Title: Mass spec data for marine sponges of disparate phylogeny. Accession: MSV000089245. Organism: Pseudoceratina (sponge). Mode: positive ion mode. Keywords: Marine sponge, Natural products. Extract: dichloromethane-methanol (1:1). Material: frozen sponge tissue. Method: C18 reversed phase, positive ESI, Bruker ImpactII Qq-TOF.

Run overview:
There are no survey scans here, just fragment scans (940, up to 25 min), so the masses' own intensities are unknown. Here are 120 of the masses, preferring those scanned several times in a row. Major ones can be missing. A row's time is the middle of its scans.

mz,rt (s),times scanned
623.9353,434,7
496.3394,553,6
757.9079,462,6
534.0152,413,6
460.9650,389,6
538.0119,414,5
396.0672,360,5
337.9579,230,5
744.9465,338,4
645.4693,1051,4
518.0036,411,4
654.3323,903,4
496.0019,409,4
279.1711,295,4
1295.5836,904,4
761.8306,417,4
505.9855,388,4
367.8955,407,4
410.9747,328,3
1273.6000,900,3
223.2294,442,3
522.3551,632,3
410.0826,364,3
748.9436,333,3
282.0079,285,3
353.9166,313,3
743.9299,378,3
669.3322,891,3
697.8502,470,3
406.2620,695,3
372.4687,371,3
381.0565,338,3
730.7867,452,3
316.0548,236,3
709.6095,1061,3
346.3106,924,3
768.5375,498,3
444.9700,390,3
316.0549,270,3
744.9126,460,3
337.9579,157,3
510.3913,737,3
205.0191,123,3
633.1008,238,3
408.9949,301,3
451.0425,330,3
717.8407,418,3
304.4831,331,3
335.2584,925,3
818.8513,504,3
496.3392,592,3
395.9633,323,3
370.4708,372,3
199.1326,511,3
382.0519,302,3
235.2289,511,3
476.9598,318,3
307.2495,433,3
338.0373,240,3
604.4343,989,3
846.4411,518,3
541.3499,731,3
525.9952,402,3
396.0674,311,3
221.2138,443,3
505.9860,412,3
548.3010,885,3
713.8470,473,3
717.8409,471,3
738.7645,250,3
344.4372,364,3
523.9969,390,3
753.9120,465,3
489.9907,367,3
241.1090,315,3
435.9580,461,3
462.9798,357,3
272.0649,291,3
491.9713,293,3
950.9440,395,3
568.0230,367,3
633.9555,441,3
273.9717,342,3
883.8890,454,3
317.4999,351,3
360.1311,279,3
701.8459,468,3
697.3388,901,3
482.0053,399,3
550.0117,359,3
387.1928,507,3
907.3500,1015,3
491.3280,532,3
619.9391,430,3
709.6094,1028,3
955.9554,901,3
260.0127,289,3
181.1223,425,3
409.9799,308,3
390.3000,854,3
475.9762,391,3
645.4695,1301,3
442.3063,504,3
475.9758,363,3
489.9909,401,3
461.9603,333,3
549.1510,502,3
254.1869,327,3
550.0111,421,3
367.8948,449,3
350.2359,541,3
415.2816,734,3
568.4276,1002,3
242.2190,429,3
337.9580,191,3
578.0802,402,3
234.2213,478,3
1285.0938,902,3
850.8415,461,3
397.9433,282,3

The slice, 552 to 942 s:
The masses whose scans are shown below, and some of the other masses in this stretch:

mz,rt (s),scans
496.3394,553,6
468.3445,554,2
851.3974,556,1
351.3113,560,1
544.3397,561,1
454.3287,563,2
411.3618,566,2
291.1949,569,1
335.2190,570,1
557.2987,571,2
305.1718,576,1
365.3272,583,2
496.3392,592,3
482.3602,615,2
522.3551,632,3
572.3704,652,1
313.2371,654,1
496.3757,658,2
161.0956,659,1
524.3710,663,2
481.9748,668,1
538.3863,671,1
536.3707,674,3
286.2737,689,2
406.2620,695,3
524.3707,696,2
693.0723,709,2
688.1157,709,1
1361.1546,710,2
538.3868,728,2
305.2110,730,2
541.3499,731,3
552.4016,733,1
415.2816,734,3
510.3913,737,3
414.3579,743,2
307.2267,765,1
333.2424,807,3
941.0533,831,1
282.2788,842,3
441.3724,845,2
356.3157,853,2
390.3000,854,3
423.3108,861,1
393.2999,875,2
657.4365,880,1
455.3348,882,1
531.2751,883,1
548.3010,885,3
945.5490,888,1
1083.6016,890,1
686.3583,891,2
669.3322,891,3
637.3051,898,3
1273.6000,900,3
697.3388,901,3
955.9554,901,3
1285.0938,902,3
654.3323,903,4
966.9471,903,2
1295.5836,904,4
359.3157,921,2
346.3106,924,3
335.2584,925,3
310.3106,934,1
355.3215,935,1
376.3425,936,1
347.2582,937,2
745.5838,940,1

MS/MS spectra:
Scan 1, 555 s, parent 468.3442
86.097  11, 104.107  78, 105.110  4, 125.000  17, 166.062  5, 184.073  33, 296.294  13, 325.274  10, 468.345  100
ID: Probably LPC O-15:0, C23H50NO6P, as [M+H]+.
Peaks: 86.097 C5H12N+; 104.107 C5H14NO+; 125.000 C2H6O4P+; 166.062 C5H13NO3P+; 184.073 C5H15NO4P+; 296.294 C19H38NO+; 325.274 C20H37O3+; 468.345 C23H51NO6P+ precursor

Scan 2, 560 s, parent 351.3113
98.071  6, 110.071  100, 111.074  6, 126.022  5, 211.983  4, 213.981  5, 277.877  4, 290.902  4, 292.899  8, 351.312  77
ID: Tentative composition C20H39N4O+.
Peaks: 98.071 C4H8N3+; 110.071 C5H8N3+; 351.312 C20H39N4O+ precursor

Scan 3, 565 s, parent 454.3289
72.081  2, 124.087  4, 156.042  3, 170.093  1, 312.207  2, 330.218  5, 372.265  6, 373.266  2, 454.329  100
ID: Ion C22H49NO6P+, likely [M+H]+ of C22H48NO6P; structure open. Class: Glycerophospholipids. A better scan would help confirm this.
Candidates for C22H48NO6P [M+H]+, with the chance of each: CCCCCCCCCCCCCCCCOCC(O)COP(=O)(O)OCCNC (17%); not listed (83%)
Peaks: 72.081 C4H10N+; 156.042 C3H11NO4P+; 372.265 C20H39NO3P+; 454.329 C22H49NO6P+ precursor

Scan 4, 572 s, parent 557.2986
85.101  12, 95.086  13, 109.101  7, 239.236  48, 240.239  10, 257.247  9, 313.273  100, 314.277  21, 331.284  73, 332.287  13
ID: Tentatively the lipid SQMG 16:0 (C25H48O11S, [M+H]+).
Peaks: 85.101 C6H13+; 95.086 C7H11+; 109.101 C8H13+; 239.236 C16H31O+; 257.247 C16H33O2+; 313.273 C19H37O3+; 331.284 C19H39O4+

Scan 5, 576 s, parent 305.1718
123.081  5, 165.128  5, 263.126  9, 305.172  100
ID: Tentative composition C16H26NaO4+.
Peaks: 123.081 C8H11O+; 165.128 C11H17O+; 263.126 C13H20NaO4+ (loss of C3H6); 305.172 C16H26NaO4+ precursor

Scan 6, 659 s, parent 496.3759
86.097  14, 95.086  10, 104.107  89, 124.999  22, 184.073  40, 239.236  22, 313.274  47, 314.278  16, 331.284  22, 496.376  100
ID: Tentatively the lipid LPC O-17:0 (C25H54NO6P, [M+H]+). A better scan would help confirm this.
Peaks: 86.097 C5H12N+; 95.086 C7H11+; 104.107 C5H14NO+; 124.999 C2H6O4P+; 184.073 C5H15NO4P+; 239.236 C16H31O+; 313.274 C19H37O3+; 496.376 C25H55NO6P+ precursor

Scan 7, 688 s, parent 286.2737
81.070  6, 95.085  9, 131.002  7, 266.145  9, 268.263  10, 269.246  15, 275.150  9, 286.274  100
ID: Tentatively Pentadecanoyl Ethanolamide, CCCCCCCCCCCCCCC(=O)NCCO or a related isomer (C17H35NO2, [M+H]+).
Candidates for C17H35NO2 [M+H]+, with the chance of each: Pentadecanoyl Ethanolamide, CCCCCCCCCCCCCCC(=O)NCCO (29%); not listed (71%)
Peaks: 81.070 C6H9+; 95.085 C7H11+; 268.263 C17H34NO+ (loss of H2O); 269.246 C17H33O2+ (loss of NH3); 286.274 C17H36NO2+ precursor

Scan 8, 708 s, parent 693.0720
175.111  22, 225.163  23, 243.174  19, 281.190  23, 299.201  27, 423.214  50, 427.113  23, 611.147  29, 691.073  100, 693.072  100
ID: Unassigned.

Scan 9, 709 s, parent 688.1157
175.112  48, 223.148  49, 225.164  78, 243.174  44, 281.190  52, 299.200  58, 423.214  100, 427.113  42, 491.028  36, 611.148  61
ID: Not annotated.

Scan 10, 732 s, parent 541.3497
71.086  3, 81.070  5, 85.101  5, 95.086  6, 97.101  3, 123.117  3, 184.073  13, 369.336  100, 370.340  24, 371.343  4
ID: Probably LPG 20:0, C26H53O9P, as [M+H]+.
Peaks: 81.070 C6H9+; 85.101 C6H13+; 95.086 C7H11+; 369.336 C23H45O3+

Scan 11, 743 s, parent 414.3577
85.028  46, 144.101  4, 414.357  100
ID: The ion is C24H48NO4+.
Peaks: 85.028 C4H5O2+; 144.101 C7H14NO2+; 414.357 C24H48NO4+ precursor

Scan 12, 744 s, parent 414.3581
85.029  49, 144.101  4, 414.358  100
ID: The ion is C24H48NO4+.
Peaks: 85.029 C4H5O2+; 144.101 C7H14NO2+; 414.358 C24H48NO4+ precursor

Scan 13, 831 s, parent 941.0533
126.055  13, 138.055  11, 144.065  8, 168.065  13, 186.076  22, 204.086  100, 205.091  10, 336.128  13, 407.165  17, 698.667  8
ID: Fragments with one fitting formula: 144.065 C6H10NO3+, 138.055 C7H8NO2+, 126.055 C6H8NO2+.

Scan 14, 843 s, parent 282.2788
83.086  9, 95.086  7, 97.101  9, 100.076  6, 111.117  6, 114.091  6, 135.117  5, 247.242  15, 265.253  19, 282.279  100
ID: Tentatively the lipid FA 18:1 amide (C18H35NO, [M+H]+).
Peaks: 83.086 C6H11+; 95.086 C7H11+; 97.101 C7H13+; 100.076 C5H10NO+; 111.117 C8H15+; 114.091 C6H12NO+; 135.117 C10H15+; 247.242 C18H31+ (loss of H2O + NH3); 265.253 C18H33O+ (loss of NH3); 282.279 C18H36NO+ precursor

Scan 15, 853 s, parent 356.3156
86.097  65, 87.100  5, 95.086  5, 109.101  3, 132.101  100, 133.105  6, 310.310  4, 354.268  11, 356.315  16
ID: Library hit: CCCCCCCCCCCCCCC(=O)NC(CC(C)C)C(=O)O; C21H41NO3; [M+H]+. Chain isomers are possible.
Peaks: 86.097 C5H12N+; 95.086 C7H11+; 109.101 C8H13+; 132.101 C6H14NO2+; 356.315 C21H42NO3+ precursor

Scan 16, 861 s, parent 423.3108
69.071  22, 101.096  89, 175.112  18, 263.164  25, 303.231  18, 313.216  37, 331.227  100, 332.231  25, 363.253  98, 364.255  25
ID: Tentative formulas, best first: C25H43O5+ 0.23. Fragments with one fitting formula: 101.096 C6H13O+, 69.071 C5H9+.

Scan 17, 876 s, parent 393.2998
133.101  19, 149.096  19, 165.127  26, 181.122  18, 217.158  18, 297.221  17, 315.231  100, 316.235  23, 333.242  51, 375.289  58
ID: The ion is C24H41O4+.
Peaks: 133.101 C10H13+; 149.096 C10H13O+; 165.127 C11H17O+; 181.122 C11H17O2+; 217.158 C15H21O+; 297.221 C21H29O+; 315.231 C21H31O2+; 333.242 C21H33O3+ (loss of C3H8O); 375.289 C24H39O3+ (loss of H2O)

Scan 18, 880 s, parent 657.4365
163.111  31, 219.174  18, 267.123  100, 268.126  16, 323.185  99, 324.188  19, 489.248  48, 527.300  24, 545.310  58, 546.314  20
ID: Tentatively CC(C)(C)c1cc(CCC(=O)OCC(CO)(CO)COC(=O)CCc2cc(C(C)(C)C)c(O)c(C(C)(C)C)c2)cc(C(C)(C)C)c1O (C39H60O8, [M+H]+). Class: Benzene and substituted derivatives.
Candidates for C39H60O8 [M+H]+, with the chance of each: CC(C)(C)c1cc(CCC(=O)OCC(CO)(CO)COC(=O)CCc2cc(C(C)(C)C)c(O)c(C(C)(C)C)c2)cc(C(C)(C)C)c1O (59%); CC(C)(C)c1cc(CCC(=O)OCC(C)(COC(=O)CCc2cc(C(C)(C)C)c(O)c(C(C)(C)C)c2)C(O)O)cc(C(C)(C)C)c1O (4%); not listed (37%)
Peaks: 163.111 C11H15O+; 219.174 C15H23O+; 267.123 C14H19O5+; 323.185 C18H27O5+; 489.248 C27H37O8+; 527.300 C31H43O7+; 545.310 C31H45O8+

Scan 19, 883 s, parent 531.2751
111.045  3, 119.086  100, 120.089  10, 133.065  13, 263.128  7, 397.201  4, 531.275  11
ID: Tentative composition C33H39O6+. Another ion of the same compound would help confirm this.
Peaks: 119.086 C9H11+; 133.065 C9H9O+; 263.128 C15H19O4+; 531.275 C33H39O6+ precursor

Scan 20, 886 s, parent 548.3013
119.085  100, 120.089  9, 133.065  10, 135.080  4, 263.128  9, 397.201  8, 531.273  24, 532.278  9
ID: Ion C33H42NO6+, likely [M+NH4]+ of C33H38O6; structure open. A better scan would help confirm this.
Peaks: 119.085 C9H11+; 133.065 C9H9O+; 135.080 C9H11O+; 263.128 C15H19O4+; 397.201 C24H29O5+; 531.273 C33H39O6+ (loss of NH3)

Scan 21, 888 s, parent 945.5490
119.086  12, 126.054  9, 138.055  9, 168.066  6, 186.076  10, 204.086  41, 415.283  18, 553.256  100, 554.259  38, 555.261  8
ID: Fragments with one fitting formula: 168.066 C8H10NO3+, 138.055 C7H8NO2+, 119.086 C9H11+.

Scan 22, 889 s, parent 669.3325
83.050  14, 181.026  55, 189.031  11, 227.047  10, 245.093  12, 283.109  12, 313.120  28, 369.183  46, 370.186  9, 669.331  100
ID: Tentative composition C34H55O9P2+.
Peaks: 83.050 C5H7O+; 181.026 C5H10O5P+; 189.031 C7H10O4P+; 227.047 C10H12O4P+; 245.093 C11H18O4P+; 283.109 C14H20O4P+; 313.120 C15H22O5P+; 369.183 C19H30O5P+; 669.331 C34H55O9P2+ precursor

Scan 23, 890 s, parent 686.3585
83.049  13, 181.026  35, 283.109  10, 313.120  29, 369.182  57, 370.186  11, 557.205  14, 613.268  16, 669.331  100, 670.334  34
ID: Ion C34H58NO9P2+, likely [M+NH4]+ of C34H54O9P2; structure open.
Peaks: 83.049 C5H7O+; 181.026 C5H10O5P+; 283.109 C14H20O4P+; 313.120 C15H22O5P+; 369.182 C19H30O5P+; 557.205 C26H39O9P2+; 613.268 C30H47O9P2+ (loss of C4H11N); 669.331 C34H55O9P2+ (loss of NH3)

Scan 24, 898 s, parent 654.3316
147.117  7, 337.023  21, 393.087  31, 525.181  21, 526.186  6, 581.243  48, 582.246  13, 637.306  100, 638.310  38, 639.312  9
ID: Tentative composition C33H54NO8P2+. The call may need more than this one scan.
Candidates for C33H50O8P2 [M+NH4]+, with the chance of each: CC(C)(C)c1ccc(OP2(=O)OCC3(CO2)COP(=O)(Oc2ccc(C(C)(C)C)cc2C(C)(C)C)OC3)c(C(C)(C)C)c1 (34%); not listed (66%)
Peaks: 147.117 C11H15+; 337.023 C11H15O8P2+; 393.087 C15H23O8P2+; 525.181 C25H35O8P2+; 581.243 C29H43O8P2+ (loss of C4H11N); 637.306 C33H51O8P2+ (loss of NH3)

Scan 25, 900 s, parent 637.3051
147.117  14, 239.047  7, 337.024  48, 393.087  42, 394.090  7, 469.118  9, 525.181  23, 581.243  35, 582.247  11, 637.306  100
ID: Tentative composition C33H51O8P2+.
Candidates for C33H50O8P2 [M+H]+, with the chance of each: CC(C)(C)c1ccc(OP2(=O)OCC3(CO2)COP(=O)(Oc2ccc(C(C)(C)C)cc2C(C)(C)C)OC3)c(C(C)(C)C)c1 (47%); not listed (53%)
Peaks: 147.117 C11H15+; 239.047 C11H12O4P+; 337.024 C11H15O8P2+; 393.087 C15H23O8P2+; 469.118 C21H27O8P2+; 525.181 C25H35O8P2+; 581.243 C29H43O8P2+ (loss of C4H8); 637.306 C33H51O8P2+ precursor

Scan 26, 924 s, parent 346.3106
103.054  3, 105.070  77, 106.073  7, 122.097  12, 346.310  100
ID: Ion C23H40NO+, likely [M+H]+ of C23H39NO; structure open.
Candidates for C23H39NO [M+H]+, with the chance of each: N-(2-phenylethyl)pentadecanamide, CCCCCCCCCCCCCCC(=O)NCCc1ccccc1 (5%); not listed (95%)
Peaks: 105.070 C8H9+; 122.097 C8H12N+; 346.310 C23H40NO+ precursor

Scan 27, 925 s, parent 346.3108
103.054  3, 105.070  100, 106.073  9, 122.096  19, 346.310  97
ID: Ion C23H40NO+, likely [M+H]+ of C23H39NO; structure open.
Candidates for C23H39NO [M+H]+, with the chance of each: N-(2-phenylethyl)pentadecanamide, CCCCCCCCCCCCCCC(=O)NCCc1ccccc1 (5%); not listed (95%)
Peaks: 105.070 C8H9+; 122.096 C8H12N+; 346.310 C23H40NO+ precursor

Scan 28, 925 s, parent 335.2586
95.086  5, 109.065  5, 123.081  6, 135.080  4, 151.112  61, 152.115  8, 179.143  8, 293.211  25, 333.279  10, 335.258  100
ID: Tentative composition C21H35O3+.
Peaks: 95.086 C7H11+; 109.065 C7H9O+; 123.081 C8H11O+; 135.080 C9H11O+; 151.112 C10H15O+; 179.143 C12H19O+; 293.211 C18H29O3+ (loss of C3H6); 335.258 C21H35O3+ precursor

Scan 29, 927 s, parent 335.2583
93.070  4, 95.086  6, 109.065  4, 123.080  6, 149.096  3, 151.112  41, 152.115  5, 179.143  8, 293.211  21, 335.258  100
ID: Tentative composition C21H35O3+.
Peaks: 93.070 C7H9+; 95.086 C7H11+; 109.065 C7H9O+; 123.080 C8H11O+; 149.096 C10H13O+; 151.112 C10H15O+; 179.143 C12H19O+; 293.211 C18H29O3+ (loss of C3H6); 335.258 C21H35O3+ precursor

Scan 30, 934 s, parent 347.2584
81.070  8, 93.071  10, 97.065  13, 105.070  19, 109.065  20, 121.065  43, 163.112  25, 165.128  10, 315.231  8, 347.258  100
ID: The ion is C22H35O3+.
Candidates for C22H34O3 [M+H]+, with the chance of each: COC1(OC)CCC2=C(CC(C)C3C2C(C)CC2(C)C(=O)CCC32)C1 (15%); COC1(OC)CCC2=C(CC(C)C3C2CCC2(C)C(=O)C(C)CC32)C1 (7%); not listed (78%)
Peaks: 81.070 C6H9+; 93.071 C7H9+; 97.065 C6H9O+; 105.070 C8H9+; 109.065 C7H9O+; 121.065 C8H9O+; 163.112 C11H15O+; 165.128 C11H17O+; 315.231 C21H31O2+ (loss of CH4O); 347.258 C22H35O3+ precursor

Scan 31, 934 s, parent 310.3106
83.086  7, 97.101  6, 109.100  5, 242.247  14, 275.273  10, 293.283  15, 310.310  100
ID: Ion C20H40NO+, likely [M+H]+ of C20H39NO; structure open.
Peaks: 83.086 C6H11+; 97.101 C7H13+; 109.100 C8H13+; 242.247 C15H32NO+ (loss of C5H8); 275.273 C20H35+ (loss of H2O + NH3); 293.283 C20H37O+ (loss of NH3); 310.310 C20H40NO+ precursor

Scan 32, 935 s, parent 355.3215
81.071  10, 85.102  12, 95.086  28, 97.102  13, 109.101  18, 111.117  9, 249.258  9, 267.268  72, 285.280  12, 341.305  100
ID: Tentative composition C22H43O3+.
Peaks: 81.071 C6H9+; 85.102 C6H13+; 95.086 C7H11+; 97.102 C7H13+; 109.101 C8H13+; 111.117 C8H15+; 249.258 C18H33+; 267.268 C18H35O+ (loss of C4H8O2); 285.280 C18H37O2+ (loss of C4H6O); 341.305 C21H41O3+ (loss of CH2)

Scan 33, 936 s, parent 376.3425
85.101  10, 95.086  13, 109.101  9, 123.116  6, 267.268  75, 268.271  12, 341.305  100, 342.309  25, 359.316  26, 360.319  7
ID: Tentatively the lipid MG 18:0 (C21H42O4, [M+NH4]+).
Peaks: 85.101 C6H13+; 95.086 C7H11+; 109.101 C8H13+; 123.116 C9H15+; 267.268 C18H35O+; 341.305 C21H41O3+ (loss of H2O + NH3); 359.316 C21H43O4+ (loss of NH3)

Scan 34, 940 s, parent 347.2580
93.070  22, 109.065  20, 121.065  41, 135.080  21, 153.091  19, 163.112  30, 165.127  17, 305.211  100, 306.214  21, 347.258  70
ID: The ion is C22H35O3+.
Peaks: 93.070 C7H9+; 109.065 C7H9O+; 121.065 C8H9O+; 135.080 C9H11O+; 153.091 C9H13O2+; 163.112 C11H15O+; 165.127 C11H17O+; 305.211 C19H29O3+ (loss of C3H6); 347.258 C22H35O3+ precursor

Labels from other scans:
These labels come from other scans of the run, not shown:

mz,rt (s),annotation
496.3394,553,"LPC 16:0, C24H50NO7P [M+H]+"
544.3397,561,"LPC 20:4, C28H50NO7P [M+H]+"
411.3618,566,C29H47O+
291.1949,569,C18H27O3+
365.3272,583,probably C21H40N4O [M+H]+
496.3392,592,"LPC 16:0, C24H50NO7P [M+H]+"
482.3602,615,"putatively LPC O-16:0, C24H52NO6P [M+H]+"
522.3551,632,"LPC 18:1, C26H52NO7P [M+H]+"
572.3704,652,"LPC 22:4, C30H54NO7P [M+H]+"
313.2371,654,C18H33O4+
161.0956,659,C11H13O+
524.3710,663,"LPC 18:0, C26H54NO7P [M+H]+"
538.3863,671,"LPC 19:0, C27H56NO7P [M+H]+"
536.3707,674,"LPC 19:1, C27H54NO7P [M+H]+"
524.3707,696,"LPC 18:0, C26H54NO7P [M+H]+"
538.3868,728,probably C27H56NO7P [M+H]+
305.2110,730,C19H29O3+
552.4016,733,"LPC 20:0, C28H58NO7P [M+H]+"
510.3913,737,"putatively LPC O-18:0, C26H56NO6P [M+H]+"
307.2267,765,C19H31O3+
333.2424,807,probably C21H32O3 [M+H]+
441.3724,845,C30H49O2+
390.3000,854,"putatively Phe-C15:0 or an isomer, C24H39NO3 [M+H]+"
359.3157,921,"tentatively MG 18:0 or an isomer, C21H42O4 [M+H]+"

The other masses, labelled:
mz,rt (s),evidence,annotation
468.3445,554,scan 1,"likely LPC O-15:0, C23H50NO6P [M+H]+"
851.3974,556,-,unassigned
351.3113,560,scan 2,tentatively C20H39N4O+
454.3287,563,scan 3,probably C22H48NO6P [M+H]+
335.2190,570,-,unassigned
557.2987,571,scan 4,"tentatively SQMG 16:0, C25H48O11S [M+H]+"
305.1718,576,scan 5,tentatively C16H26NaO4+
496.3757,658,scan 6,"tentatively LPC O-17:0, C25H54NO6P [M+H]+"
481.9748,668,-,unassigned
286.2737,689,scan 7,"tentatively Pentadecanoyl Ethanolamide or an isomer, C17H35NO2 [M+H]+"
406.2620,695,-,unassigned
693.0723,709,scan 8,unassigned
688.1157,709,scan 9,unassigned
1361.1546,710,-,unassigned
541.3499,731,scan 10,"likely LPG 20:0, C26H53O9P [M+H]+"
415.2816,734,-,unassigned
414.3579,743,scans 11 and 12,C24H48NO4+
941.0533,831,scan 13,unassigned
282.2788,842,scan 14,"tentatively FA 18:1 amide, C18H35NO [M+H]+, usually a lab contaminant"
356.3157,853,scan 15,"putatively CCCCCCCCCCCCCCC(=O)NC(CC(C)C)C(=O)O or an isomer, C21H41NO3 [M+H]+"
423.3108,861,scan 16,unassigned
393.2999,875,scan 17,C24H41O4+
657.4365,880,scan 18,"tentatively CC(C)(C)c1cc(CCC(=O)OCC(CO)(CO)COC(=O)CCc2cc(C(C)(C)C)c(O)c(C(C)(C)C)c2)cc(C(C)(C)C)c1O, C39H60O8 [M+H]+, usually a lab contaminant"
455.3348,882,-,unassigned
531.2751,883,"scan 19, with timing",probably [M+H]+ of the molecule that gives 548.3010 (C33H38O6)
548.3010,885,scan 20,probably C33H38O6 [M+NH4]+
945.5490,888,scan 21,unassigned
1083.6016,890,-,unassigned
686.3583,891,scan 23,probably C34H54O9P2 [M+NH4]+
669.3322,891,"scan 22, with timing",probably [M+H]+ of the molecule that gives 686.3583 (C34H54O9P2)
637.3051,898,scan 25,tentatively C33H51O8P2+
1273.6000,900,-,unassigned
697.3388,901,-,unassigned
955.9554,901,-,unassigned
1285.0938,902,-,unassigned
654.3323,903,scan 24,tentatively C33H54NO8P2+
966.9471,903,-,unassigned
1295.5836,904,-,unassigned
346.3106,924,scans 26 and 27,probably C23H39NO [M+H]+
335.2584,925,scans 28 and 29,tentatively C21H35O3+
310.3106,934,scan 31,probably C20H39NO [M+H]+
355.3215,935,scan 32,tentatively C22H43O3+
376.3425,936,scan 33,"tentatively MG 18:0, C21H42O4 [M+NH4]+"
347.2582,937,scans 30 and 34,C22H35O3+
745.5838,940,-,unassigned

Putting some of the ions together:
- At 885 s, 2 masses probably come from one molecule, C33H38O6: 548.3010 [M+NH4]+ and 531.2751 [M+H]+.
- At 891 s, 2 masses probably come from one molecule, C34H54O9P2: 686.3583 [M+NH4]+ and 669.3322 [M+H]+.